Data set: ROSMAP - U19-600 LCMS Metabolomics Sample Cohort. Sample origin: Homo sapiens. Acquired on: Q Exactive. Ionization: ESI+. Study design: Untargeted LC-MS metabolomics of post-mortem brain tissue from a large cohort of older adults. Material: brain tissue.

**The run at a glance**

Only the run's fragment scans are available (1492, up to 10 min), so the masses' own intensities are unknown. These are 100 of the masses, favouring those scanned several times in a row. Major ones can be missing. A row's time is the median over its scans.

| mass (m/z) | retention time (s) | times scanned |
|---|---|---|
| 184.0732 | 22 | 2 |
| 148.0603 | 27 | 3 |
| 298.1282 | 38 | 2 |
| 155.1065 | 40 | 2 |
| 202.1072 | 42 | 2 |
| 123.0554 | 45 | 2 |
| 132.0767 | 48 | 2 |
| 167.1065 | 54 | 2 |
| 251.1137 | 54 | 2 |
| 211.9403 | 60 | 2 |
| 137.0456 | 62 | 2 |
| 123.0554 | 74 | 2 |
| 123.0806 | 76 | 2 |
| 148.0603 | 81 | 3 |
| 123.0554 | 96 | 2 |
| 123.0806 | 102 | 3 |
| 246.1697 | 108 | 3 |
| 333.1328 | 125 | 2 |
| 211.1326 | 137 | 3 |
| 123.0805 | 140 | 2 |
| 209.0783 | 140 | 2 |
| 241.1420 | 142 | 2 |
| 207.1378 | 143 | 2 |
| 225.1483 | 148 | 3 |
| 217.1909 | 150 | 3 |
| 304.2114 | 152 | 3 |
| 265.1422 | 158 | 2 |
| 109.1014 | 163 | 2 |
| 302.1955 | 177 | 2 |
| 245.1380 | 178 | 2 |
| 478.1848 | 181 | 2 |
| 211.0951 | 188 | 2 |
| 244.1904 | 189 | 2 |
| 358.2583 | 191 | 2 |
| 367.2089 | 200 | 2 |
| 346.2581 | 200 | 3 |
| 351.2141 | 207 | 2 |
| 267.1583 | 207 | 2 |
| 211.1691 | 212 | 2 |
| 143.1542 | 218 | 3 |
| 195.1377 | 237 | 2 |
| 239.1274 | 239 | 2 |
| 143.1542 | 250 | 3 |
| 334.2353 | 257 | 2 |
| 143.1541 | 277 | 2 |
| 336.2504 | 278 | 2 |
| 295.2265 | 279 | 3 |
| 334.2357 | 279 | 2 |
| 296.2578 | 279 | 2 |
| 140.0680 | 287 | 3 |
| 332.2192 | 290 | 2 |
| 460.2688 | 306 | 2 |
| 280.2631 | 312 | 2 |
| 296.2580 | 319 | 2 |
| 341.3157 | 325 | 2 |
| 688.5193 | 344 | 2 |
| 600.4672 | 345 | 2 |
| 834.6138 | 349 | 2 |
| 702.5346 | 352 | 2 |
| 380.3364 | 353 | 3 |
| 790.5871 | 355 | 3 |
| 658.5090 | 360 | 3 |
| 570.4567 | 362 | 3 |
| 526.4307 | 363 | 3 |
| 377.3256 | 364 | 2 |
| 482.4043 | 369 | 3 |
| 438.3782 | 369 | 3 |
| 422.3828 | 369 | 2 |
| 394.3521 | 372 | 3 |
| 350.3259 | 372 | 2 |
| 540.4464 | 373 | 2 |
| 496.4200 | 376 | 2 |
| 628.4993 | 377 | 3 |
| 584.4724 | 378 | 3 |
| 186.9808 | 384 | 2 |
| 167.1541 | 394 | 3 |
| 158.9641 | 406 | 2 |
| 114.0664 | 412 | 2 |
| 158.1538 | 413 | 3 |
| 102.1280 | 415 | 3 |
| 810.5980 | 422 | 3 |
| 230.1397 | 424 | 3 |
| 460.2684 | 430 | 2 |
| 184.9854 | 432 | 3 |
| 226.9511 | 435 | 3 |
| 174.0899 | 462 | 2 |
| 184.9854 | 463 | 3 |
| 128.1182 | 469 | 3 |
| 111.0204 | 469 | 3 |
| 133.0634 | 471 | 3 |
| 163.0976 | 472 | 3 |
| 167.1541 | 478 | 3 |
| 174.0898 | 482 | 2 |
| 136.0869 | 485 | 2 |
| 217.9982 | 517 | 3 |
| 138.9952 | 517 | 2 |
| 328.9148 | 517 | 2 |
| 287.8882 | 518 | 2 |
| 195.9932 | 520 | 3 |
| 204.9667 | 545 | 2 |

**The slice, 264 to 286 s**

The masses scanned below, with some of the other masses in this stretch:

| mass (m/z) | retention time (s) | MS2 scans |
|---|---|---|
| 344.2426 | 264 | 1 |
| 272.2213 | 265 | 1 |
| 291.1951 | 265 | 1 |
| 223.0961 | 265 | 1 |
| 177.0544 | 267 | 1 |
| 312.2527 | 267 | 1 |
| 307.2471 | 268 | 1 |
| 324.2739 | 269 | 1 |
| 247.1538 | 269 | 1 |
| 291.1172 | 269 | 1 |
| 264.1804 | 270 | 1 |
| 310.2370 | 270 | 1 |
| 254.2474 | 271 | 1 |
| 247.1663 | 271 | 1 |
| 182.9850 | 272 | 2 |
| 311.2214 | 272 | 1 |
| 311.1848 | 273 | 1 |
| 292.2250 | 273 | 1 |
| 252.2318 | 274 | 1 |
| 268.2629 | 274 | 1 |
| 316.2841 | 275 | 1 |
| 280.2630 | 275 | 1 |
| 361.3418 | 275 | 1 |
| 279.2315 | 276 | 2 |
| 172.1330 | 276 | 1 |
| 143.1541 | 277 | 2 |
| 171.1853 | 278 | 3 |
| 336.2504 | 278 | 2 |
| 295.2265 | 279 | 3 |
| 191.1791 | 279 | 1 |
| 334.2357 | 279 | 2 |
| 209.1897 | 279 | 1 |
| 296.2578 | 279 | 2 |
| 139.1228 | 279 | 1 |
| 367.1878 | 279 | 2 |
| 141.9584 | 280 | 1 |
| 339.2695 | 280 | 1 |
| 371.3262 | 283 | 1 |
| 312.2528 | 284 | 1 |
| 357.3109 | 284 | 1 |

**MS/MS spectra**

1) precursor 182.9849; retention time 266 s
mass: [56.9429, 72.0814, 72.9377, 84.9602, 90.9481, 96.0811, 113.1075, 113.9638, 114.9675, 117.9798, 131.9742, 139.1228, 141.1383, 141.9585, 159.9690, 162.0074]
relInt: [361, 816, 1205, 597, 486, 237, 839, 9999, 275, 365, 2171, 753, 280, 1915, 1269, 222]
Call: Reads as inorganic or metal-containing ion.

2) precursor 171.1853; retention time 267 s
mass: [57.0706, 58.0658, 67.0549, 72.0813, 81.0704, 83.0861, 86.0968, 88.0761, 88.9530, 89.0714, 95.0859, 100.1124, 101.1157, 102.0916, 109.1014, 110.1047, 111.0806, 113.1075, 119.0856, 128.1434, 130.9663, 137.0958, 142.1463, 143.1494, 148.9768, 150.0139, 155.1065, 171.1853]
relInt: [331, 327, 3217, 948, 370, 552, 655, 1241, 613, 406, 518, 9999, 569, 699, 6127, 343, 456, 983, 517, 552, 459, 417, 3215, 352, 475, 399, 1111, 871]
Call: C10H23N2+; most likely C10H22N2 as [M+H]+. No structure assigned.
Annotated peaks:
- 171.1853 C10H23N2+ precursor
- 128.1434 C8H18N+ loss of C2H5N
- 113.1075 C6H13N2+ loss of C4H10
- 100.1124 C6H14N+ loss of C4H9N
- 86.0968 C5H12N+ loss of C5H11N
- 83.0861 C6H11+ loss of C4H12N2
- 72.0813 C4H10N+ loss of C6H13N
- 67.0549 C5H7+

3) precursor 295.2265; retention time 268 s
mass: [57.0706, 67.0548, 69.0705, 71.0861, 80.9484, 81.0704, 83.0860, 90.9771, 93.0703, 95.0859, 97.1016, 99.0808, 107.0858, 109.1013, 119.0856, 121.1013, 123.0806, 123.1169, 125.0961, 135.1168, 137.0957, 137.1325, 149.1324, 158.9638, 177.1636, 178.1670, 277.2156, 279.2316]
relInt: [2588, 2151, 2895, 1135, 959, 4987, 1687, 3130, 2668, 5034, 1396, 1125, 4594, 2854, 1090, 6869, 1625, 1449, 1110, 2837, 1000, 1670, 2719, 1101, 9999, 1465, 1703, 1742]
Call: Ion formula C18H31O3+; adduct and structure open.
Annotated peaks:
- 177.1636 C13H21+ loss of C5H10O3
- 149.1324 C11H17+ loss of C7H14O3
- 137.1325 C10H17+ loss of C8H14O3
- 137.0957 C9H13O+ loss of C9H18O2
- 135.1168 C10H15+ loss of C8H16O3
- 125.0961 C8H13O+ loss of C10H18O2
- 123.1169 C9H15+ loss of C9H16O3
- 123.0806 C8H11O+ loss of C10H20O2
- 121.1013 C9H13+ loss of C9H18O3
- 119.0856 C9H11+ loss of C9H20O3
- 109.1013 C8H13+ loss of C10H18O3
- 107.0858 C8H11+ loss of C10H20O3
- 99.0808 C6H11O+ loss of C12H20O2
- 97.1016 C7H13+ loss of C11H18O3
- 95.0859 C7H11+
- 93.0703 C7H9+
- 83.0860 C6H11+
- 81.0704 C6H9+
- 71.0861 C5H11+
- 69.0705 C5H9+
- 67.0548 C5H7+
- 57.0706 C4H9+

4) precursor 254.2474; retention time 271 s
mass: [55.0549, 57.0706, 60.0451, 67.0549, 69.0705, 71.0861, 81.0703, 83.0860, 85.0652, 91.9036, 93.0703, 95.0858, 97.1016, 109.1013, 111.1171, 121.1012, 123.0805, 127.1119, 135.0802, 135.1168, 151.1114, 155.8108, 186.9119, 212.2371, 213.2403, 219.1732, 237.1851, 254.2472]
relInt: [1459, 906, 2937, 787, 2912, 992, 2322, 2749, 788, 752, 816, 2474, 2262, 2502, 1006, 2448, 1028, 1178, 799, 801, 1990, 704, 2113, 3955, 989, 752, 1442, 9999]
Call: C16H32NO+; most likely C16H31NO as [M+H]+. No structure assigned.
Annotated peaks:
- 254.2472 C16H32NO+ precursor
- 212.2371 C14H30N+ loss of C2H2O
- 135.1168 C10H15+
- 127.1119 C8H15O+ loss of C8H17N
- 123.0805 C8H11O+
- 121.1012 C9H13+
- 111.1171 C8H15+ loss of C8H17NO
- 109.1013 C8H13+ loss of C8H19NO
- 97.1016 C7H13+ loss of C9H19NO
- 95.0858 C7H11+ loss of C9H21NO
- 93.0703 C7H9+
- 85.0652 C5H9O+ loss of C11H23N
- 83.0860 C6H11+ loss of C10H21NO
- 81.0703 C6H9+ loss of C10H23NO
- 71.0861 C5H11+ loss of C11H21NO
- 69.0705 C5H9+ loss of C11H23NO
- 67.0549 C5H7+ loss of C11H25NO
- 60.0451 C2H6NO+ loss of C14H26
- 57.0706 C4H9+ loss of C12H23NO
- 55.0549 C4H7+ loss of C12H25NO
Candidates for C16H31NO [M+H]+, with the chance of each:
- N-tetradec-1-enylacetamide, CCCCCCCCCCCCC=CNC(C)=O (0.27)
- other (0.73)

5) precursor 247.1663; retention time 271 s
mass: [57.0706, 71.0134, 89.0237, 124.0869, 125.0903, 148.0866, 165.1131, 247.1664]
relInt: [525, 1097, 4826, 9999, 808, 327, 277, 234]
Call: Ion formula C12H19N6+; adduct and structure open. This scan alone may not settle the call.
Annotated peaks:
- 247.1664 C12H19N6+ precursor
- 124.0869 C6H10N3+ loss of C6H9N3
- 57.0706 C4H9+ loss of C8H10N6

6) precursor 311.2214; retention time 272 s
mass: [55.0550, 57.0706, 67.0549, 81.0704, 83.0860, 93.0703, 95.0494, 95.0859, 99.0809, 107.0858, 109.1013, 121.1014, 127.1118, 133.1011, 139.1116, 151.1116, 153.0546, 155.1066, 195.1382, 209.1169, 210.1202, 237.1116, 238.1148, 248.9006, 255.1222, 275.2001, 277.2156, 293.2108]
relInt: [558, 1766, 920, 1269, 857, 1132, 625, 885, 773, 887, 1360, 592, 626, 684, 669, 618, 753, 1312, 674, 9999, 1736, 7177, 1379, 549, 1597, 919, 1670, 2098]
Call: Ion formula C18H31O4+; adduct and structure open.
Annotated peaks:
- 293.2108 C18H29O3+ loss of H2O
- 275.2001 C18H27O2+ loss of 2 H2O
- 209.1169 C12H17O3+ loss of C6H14O
- 195.1382 C12H19O2+ loss of C6H12O2
- 155.1066 C9H15O2+ loss of C9H16O2
- 153.0546 C8H9O3+ loss of C10H22O
- 151.1116 C10H15O+ loss of C8H16O3
- 139.1116 C9H15O+ loss of C9H16O3
- 133.1011 C10H13+ loss of C8H18O4
- 127.1118 C8H15O+ loss of C10H16O3
- 121.1014 C9H13+ loss of C9H18O4
- 109.1013 C8H13+
- 107.0858 C8H11+
- 99.0809 C6H11O+
- 95.0859 C7H11+
- 95.0494 C6H7O+
- 93.0703 C7H9+
- 83.0860 C6H11+
- 81.0704 C6H9+
- 67.0549 C5H7+
- 57.0706 C4H9+
- 55.0550 C4H7+

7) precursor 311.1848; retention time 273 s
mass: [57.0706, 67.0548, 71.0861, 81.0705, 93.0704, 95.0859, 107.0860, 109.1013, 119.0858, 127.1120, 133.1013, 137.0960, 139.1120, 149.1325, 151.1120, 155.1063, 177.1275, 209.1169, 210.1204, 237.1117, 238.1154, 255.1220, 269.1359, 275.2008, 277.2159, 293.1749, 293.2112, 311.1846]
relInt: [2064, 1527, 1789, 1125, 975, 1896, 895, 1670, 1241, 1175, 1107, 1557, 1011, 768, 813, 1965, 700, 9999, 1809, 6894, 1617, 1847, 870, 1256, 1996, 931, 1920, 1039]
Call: C17H27O5+; most likely C17H26O5 as [M+H]+. No structure assigned.
Annotated peaks:
- 311.1846 C17H27O5+ precursor
- 293.1749 C17H25O4+ loss of H2O
- 237.1117 C13H17O4+ loss of C4H10O
- 209.1169 C12H17O3+ loss of C5H10O2
- 177.1275 C12H17O+ loss of C5H10O4
- 155.1063 C9H15O2+ loss of C8H12O3
- 151.1120 C10H15O+ loss of C7H12O4
- 149.1325 C11H17+ loss of C6H10O5
- 139.1120 C9H15O+ loss of C8H12O4
- 137.0960 C9H13O+ loss of C8H14O4
- 133.1013 C10H13+ loss of C7H14O5
- 127.1120 C8H15O+ loss of C9H12O4
- 119.0858 C9H11+ loss of C8H16O5
- 109.1013 C8H13+
- 107.0860 C8H11+
- 95.0859 C7H11+
- 93.0704 C7H9+
- 81.0705 C6H9+
- 71.0861 C5H11+
- 67.0548 C5H7+
- 57.0706 C4H9+

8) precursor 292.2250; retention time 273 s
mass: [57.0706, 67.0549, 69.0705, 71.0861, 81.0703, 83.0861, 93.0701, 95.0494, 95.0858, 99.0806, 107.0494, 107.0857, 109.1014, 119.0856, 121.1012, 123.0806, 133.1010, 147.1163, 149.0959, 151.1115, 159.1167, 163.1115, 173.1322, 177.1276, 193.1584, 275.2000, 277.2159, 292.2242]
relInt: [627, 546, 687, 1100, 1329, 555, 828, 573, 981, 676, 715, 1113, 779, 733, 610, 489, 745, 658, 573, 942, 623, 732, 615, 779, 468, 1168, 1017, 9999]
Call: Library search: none. No confident formula. Neutral losses: NH3 to 275.2000. Small ions: 149.0959 C10H13O+, 133.1010 C10H13+, 109.1014 C8H13+, 99.0806 C6H11O+, 95.0858 C7H11+, 83.0861 C6H11+, 81.0703 C6H9+.

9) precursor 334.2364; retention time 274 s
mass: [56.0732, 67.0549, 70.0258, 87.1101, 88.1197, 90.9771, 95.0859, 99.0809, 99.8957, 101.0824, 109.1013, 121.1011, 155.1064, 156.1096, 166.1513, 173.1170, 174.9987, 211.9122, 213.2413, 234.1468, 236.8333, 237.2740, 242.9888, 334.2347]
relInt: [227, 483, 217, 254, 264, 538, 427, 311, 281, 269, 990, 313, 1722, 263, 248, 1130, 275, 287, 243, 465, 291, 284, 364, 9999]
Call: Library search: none. Candidate ion formulas, none certain: C20H32NO3+, score 0.24. Small ions: 173.1170 C9H17O3+, 155.1064 C9H15O2+, 121.1011 C9H13+, 109.1013 C8H13+, 101.0824 C3H9N4+, 99.0809 C6H11O+, 95.0859 C7H11+.

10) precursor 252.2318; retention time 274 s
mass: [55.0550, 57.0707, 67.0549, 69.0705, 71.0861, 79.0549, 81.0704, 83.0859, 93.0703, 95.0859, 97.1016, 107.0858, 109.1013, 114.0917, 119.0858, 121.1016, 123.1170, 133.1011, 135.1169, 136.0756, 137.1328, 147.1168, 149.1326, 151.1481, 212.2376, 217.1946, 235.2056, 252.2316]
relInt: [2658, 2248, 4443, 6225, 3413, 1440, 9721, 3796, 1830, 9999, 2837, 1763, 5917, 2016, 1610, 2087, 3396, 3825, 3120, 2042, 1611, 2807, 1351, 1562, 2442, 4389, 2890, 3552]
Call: Tentatively the lipid FA 16:2 amide (C16H29NO, [M+H]+).
Annotated peaks:
- 252.2316 C16H30NO+ precursor
- 235.2056 C16H27O+ loss of NH3
- 217.1946 C16H25+ loss of H2O + NH3
- 151.1481 C11H19+ loss of C5H11NO
- 149.1326 C11H17+ loss of C5H13NO
- 137.1328 C10H17+ loss of C6H13NO
- 135.1169 C10H15+ loss of C6H15NO
- 133.1011 C10H13+
- 123.1170 C9H15+ loss of C7H15NO
- 121.1016 C9H13+ loss of C7H17NO
- 119.0858 C9H11+
- 114.0917 C6H12NO+ loss of C10H18
- 109.1013 C8H13+ loss of C8H17NO
- 107.0858 C8H11+ loss of C8H19NO
- 97.1016 C7H13+ loss of C9H17NO
- 95.0859 C7H11+ loss of C9H19NO
- 93.0703 C7H9+ loss of C9H21NO
- 83.0859 C6H11+ loss of C10H19NO
- 81.0704 C6H9+ loss of C10H21NO
- 79.0549 C6H7+ loss of C10H23NO
- 71.0861 C5H11+ loss of C11H19NO
- 69.0705 C5H9+ loss of C11H21NO
- 67.0549 C5H7+ loss of C11H23NO
- 57.0707 C4H9+ loss of C12H21NO
- 55.0550 C4H7+ loss of C12H23NO

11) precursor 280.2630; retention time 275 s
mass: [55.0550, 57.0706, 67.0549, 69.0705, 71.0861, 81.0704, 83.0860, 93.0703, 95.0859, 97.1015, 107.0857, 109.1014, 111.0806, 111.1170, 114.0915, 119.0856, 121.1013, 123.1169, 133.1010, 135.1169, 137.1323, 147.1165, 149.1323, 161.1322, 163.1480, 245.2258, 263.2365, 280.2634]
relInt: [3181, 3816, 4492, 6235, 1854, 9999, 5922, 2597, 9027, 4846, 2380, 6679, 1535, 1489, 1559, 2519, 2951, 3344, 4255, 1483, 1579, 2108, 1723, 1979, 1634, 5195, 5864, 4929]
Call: Tentatively the lipid FA 18:2 amide (C18H33NO, [M+H]+).
Annotated peaks:
- 280.2634 C18H34NO+ precursor
- 263.2365 C18H31O+ loss of NH3
- 245.2258 C18H29+ loss of H2O + NH3
- 163.1480 C12H19+ loss of C6H15NO
- 149.1323 C11H17+ loss of C7H17NO
- 147.1165 C11H15+
- 137.1323 C10H17+ loss of C8H17NO
- 135.1169 C10H15+ loss of C8H19NO
- 133.1010 C10H13+
- 123.1169 C9H15+ loss of C9H19NO
- 121.1013 C9H13+ loss of C9H21NO
- 119.0856 C9H11+
- 114.0915 C6H12NO+ loss of C12H22
- 111.1170 C8H15+ loss of C10H19NO
- 111.0806 C7H11O+ loss of C11H23N
- 109.1014 C8H13+ loss of C10H21NO
- 107.0857 C8H11+ loss of C10H23NO
- 97.1015 C7H13+ loss of C11H21NO
- 95.0859 C7H11+ loss of C11H23NO
- 93.0703 C7H9+ loss of C11H25NO
- 83.0860 C6H11+ loss of C12H23NO
- 81.0704 C6H9+ loss of C12H25NO
- 71.0861 C5H11+
- 69.0705 C5H9+
- 67.0549 C5H7+
- 57.0706 C4H9+
- 55.0550 C4H7+

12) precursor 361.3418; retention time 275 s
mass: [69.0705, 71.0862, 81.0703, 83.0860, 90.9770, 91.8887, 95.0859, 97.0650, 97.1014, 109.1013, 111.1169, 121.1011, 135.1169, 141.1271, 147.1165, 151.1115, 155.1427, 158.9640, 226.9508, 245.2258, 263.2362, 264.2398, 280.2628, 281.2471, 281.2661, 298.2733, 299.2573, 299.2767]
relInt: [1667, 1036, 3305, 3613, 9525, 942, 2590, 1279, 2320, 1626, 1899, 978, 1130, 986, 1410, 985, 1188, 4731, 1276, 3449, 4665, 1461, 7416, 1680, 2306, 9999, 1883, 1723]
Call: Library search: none. No confident formula. Small ions: 151.1115 C10H15O+, 135.1169 C10H15+, 121.1011 C9H13+, 111.1169 C8H15+, 109.1013 C8H13+, 97.1014 C7H13+, 97.0650 C6H9O+, 95.0859 C7H11+, 83.0860 C6H11+, 81.0703 C6H9+.

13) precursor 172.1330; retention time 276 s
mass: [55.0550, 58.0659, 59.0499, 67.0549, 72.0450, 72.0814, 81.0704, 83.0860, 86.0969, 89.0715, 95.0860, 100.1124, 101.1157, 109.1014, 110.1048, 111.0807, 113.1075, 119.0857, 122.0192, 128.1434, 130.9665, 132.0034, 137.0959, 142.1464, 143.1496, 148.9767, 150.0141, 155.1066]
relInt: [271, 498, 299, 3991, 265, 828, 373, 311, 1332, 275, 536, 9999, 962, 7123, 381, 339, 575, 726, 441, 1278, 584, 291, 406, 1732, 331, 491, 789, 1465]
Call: Ion formula C9H18NO2+; adduct and structure open.
Annotated peaks:
- 155.1066 C9H15O2+ loss of NH3
- 137.0959 C9H13O+ loss of H2O + NH3
- 119.0857 C9H11+ loss of 2 H2O + NH3
- 109.1014 C8H13+ loss of CH5NO2
- 95.0860 C7H11+ loss of C2H7NO2
- 67.0549 C5H7+ loss of C4H11NO2

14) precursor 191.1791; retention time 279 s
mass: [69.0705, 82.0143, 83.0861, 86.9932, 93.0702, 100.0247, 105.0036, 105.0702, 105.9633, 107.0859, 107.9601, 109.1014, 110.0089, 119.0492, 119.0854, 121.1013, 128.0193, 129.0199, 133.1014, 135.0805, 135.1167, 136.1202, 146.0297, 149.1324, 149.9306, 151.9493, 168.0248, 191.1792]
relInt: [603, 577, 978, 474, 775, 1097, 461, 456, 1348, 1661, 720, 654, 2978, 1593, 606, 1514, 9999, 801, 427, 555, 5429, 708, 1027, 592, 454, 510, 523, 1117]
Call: Ion formula probably C14H23+. Much of the strong signal is not assigned to this ion.

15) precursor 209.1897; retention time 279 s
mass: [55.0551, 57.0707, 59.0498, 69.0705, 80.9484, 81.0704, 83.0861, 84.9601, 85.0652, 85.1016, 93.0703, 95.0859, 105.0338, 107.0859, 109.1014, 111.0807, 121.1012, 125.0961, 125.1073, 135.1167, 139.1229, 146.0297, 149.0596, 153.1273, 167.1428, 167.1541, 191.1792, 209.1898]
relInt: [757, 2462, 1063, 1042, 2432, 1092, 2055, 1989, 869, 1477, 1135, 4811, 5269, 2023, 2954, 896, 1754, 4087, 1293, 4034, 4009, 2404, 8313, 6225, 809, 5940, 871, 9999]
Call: Ion formula C14H25O+; adduct and structure open.
Annotated peaks:
- 209.1898 C14H25O+ precursor
- 191.1792 C14H23+ loss of H2O
- 167.1428 C11H19O+ loss of C3H6
- 153.1273 C10H17O+ loss of C4H8
- 135.1167 C10H15+ loss of C4H10O
- 125.0961 C8H13O+ loss of C6H12
- 121.1012 C9H13+ loss of C5H12O
- 111.0807 C7H11O+ loss of C7H14
- 109.1014 C8H13+ loss of C6H12O
- 107.0859 C8H11+ loss of C6H14O
- 95.0859 C7H11+ loss of C7H14O
- 93.0703 C7H9+ loss of C7H16O
- 85.1016 C6H13+ loss of C8H12O
- 85.0652 C5H9O+ loss of C9H16
- 83.0861 C6H11+ loss of C8H14O
- 81.0704 C6H9+ loss of C8H16O
- 69.0705 C5H9+ loss of C9H16O
- 59.0498 C3H7O+ loss of C11H18
- 57.0707 C4H9+ loss of C10H16O
- 55.0551 C4H7+ loss of C10H18O

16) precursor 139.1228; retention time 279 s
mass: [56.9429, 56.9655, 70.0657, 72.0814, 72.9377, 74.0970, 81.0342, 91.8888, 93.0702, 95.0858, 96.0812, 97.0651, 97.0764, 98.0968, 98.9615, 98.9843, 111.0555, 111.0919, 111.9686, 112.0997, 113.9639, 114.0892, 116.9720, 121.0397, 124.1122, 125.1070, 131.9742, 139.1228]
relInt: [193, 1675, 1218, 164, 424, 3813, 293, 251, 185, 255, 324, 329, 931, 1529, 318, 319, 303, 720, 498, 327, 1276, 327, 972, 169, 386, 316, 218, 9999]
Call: Ion formula probably C8H15N2+. The call may need more than this one scan.
Annotated peaks:
- 139.1228 C8H15N2+ precursor
- 125.1070 C7H13N2+ loss of CH2
- 111.0919 C6H11N2+ loss of C2H4
- 98.0968 C6H12N+ loss of C2H3N
- 97.0764 C5H9N2+ loss of C3H6
- 96.0812 C6H10N+ loss of C2H5N
- 95.0858 C7H11+ loss of CH4N2
- 93.0702 C7H9+ loss of CH6N2
- 74.0970 C4H12N+ loss of C4H3N
- 72.0814 C4H10N+ loss of C4H5N
- 70.0657 C4H8N+ loss of C4H7N

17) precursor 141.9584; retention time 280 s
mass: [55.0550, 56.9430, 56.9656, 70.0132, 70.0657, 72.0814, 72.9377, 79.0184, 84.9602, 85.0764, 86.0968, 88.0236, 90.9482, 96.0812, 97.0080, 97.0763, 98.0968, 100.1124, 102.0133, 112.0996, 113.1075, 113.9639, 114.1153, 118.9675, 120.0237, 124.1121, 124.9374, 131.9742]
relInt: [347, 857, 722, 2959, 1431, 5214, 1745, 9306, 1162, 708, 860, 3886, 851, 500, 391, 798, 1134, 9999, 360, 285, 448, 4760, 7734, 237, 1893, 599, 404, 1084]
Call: Likely iron adduct ion: FeC3H4NO2+. This scan alone may not settle the call.

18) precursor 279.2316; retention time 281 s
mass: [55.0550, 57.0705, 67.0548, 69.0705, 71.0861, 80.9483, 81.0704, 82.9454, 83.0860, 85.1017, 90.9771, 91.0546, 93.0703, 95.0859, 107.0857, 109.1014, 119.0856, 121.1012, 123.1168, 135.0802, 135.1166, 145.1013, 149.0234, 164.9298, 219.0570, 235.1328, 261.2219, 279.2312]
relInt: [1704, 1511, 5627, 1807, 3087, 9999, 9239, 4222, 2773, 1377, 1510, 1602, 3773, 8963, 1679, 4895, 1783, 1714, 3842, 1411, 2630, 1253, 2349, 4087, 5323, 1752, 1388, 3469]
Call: Ion formula C18H31O2+; adduct and structure open.
Annotated peaks:
- 279.2312 C18H31O2+ precursor
- 261.2219 C18H29O+ loss of H2O
- 145.1013 C11H13+
- 135.1166 C10H15+ loss of C8H16O2
- 135.0802 C9H11O+ loss of C9H20O
- 123.1168 C9H15+ loss of C9H16O2
- 121.1012 C9H13+ loss of C9H18O2
- 119.0856 C9H11+ loss of C9H20O2
- 109.1014 C8H13+ loss of C10H18O2
- 107.0857 C8H11+ loss of C10H20O2
- 95.0859 C7H11+ loss of C11H20O2
- 93.0703 C7H9+ loss of C11H22O2
- 91.0546 C7H7+ loss of C11H24O2
- 85.1017 C6H13+ loss of C12H18O2
- 83.0860 C6H11+ loss of C12H20O2
- 81.0704 C6H9+ loss of C12H22O2
- 71.0861 C5H11+
- 69.0705 C5H9+
- 67.0548 C5H7+
- 57.0705 C4H9+
- 55.0550 C4H7+

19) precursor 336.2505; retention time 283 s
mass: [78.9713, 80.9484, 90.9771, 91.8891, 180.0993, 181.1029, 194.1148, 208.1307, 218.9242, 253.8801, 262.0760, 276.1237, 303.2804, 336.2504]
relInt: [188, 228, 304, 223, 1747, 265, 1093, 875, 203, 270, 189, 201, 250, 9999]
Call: Ion formula C18H35NNaO3+; adduct and structure open. This scan alone may not settle the call.
Annotated peaks:
- 336.2504 C18H35NNaO3+ precursor
- 208.1307 C10H19NNaO2+ loss of C8H16O
- 194.1148 C9H17NNaO2+ loss of C9H18O
- 180.0993 C8H15NNaO2+ loss of C10H20O
Candidates for C18H35NO3 [M+Na]+, with the chance of each:
- N-palmitoylglycine, CCCCCCCCCCCCCCCC(=O)NCC(=O)O (0.13)
- 2-(dodecanoylamino)-4-methylpentanoic acid, CCCCCCCCCCCC(=O)NC(CC(C)C)C(=O)O (0.03)
- GABA-C14:0, CCCCCCCCCCCCCC(=O)NCCCC(=O)O (0.03)
- other (0.81)

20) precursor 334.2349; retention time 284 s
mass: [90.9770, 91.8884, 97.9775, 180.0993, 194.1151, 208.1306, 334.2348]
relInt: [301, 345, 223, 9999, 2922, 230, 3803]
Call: Ion formula C18H33NNaO3+; adduct and structure open. Another ion of the same compound would help confirm this.
Annotated peaks:
- 334.2348 C18H33NNaO3+ precursor
- 194.1151 C9H17NNaO2+ loss of C9H16O
- 180.0993 C8H15NNaO2+ loss of C10H18O

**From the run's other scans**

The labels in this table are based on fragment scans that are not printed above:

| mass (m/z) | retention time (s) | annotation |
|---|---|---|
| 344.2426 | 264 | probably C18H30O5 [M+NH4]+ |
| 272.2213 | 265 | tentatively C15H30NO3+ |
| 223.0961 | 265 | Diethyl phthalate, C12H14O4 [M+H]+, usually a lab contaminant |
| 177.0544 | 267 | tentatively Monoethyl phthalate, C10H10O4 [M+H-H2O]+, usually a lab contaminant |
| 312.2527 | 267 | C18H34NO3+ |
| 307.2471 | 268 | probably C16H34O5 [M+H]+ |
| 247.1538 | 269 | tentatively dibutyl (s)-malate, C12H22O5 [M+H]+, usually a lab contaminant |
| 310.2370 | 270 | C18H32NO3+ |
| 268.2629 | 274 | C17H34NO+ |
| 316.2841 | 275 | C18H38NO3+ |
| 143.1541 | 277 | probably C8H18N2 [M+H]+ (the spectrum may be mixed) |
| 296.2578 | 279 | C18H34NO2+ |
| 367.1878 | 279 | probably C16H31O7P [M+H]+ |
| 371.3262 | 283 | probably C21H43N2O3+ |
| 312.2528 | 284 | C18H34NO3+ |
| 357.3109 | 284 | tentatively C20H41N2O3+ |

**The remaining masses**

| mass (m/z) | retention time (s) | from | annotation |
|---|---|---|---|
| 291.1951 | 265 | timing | probably [M+H-2H2O]+ of the molecule that gives 344.2426 (C18H30O5) |
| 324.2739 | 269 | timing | probably [M+NH4]+ of the molecule that gives 307.2471 (C16H34O5) |
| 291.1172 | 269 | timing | probably [M+2Na-H]+ of the molecule that gives 247.1538 (tentatively dibutyl (s)-malate), usually a lab contaminant |
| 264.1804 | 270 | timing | probably [M+NH4]+ of the molecule that gives 247.1538 (tentatively dibutyl (s)-malate), usually a lab contaminant |
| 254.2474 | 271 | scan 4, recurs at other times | probably C16H31NO [M+H]+ (perhaps background, or a peak's tail) |
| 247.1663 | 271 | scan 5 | probably C12H19N6+ |
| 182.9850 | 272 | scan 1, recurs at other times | probably an inorganic or metal-containing ion (perhaps background, or a peak's tail) |
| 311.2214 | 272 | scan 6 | C18H31O4+ |
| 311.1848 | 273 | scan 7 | probably C17H26O5 [M+H]+ |
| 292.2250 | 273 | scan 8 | unlabelled |
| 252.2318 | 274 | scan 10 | tentatively FA 16:2 amide, C16H29NO [M+H]+ |
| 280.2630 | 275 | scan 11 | tentatively FA 18:2 amide, C18H33NO [M+H]+ |
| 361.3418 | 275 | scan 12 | unlabelled |
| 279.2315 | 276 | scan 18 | C18H31O2+ |
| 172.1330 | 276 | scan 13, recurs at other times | C9H18NO2+ (perhaps background, or a peak's tail) |
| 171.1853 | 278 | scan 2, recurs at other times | probably C10H22N2 [M+H]+ (perhaps background, or a peak's tail) |
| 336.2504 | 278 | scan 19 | probably C18H35NNaO3+ |
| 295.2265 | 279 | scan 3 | C18H31O3+ |
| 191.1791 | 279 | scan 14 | tentatively C14H23+ (the spectrum may be mixed) |
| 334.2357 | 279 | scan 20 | probably C18H33NNaO3+ |
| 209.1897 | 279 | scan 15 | C14H25O+ |
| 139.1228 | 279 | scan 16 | tentatively C8H15N2+ |
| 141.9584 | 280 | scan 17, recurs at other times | probably an iron adduct ion (perhaps background, or a peak's tail) |
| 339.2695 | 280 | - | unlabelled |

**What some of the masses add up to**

- At 264 s, 2 masses probably come from one molecule, C18H30O5: 344.2426 [M+NH4]+ and 291.1951 [M+H-2H2O]+.
- At 268 s, 2 masses probably come from one molecule, C16H34O5: 307.2471 [M+H]+ and 324.2739 [M+NH4]+.
- At 269 s, 3 masses probably come from one molecule, tentatively dibutyl (s)-malate (C12H22O5), usually a lab contaminant: 247.1538 [M+H]+, 264.1804 [M+NH4]+ and 291.1172 [M+2Na-H]+.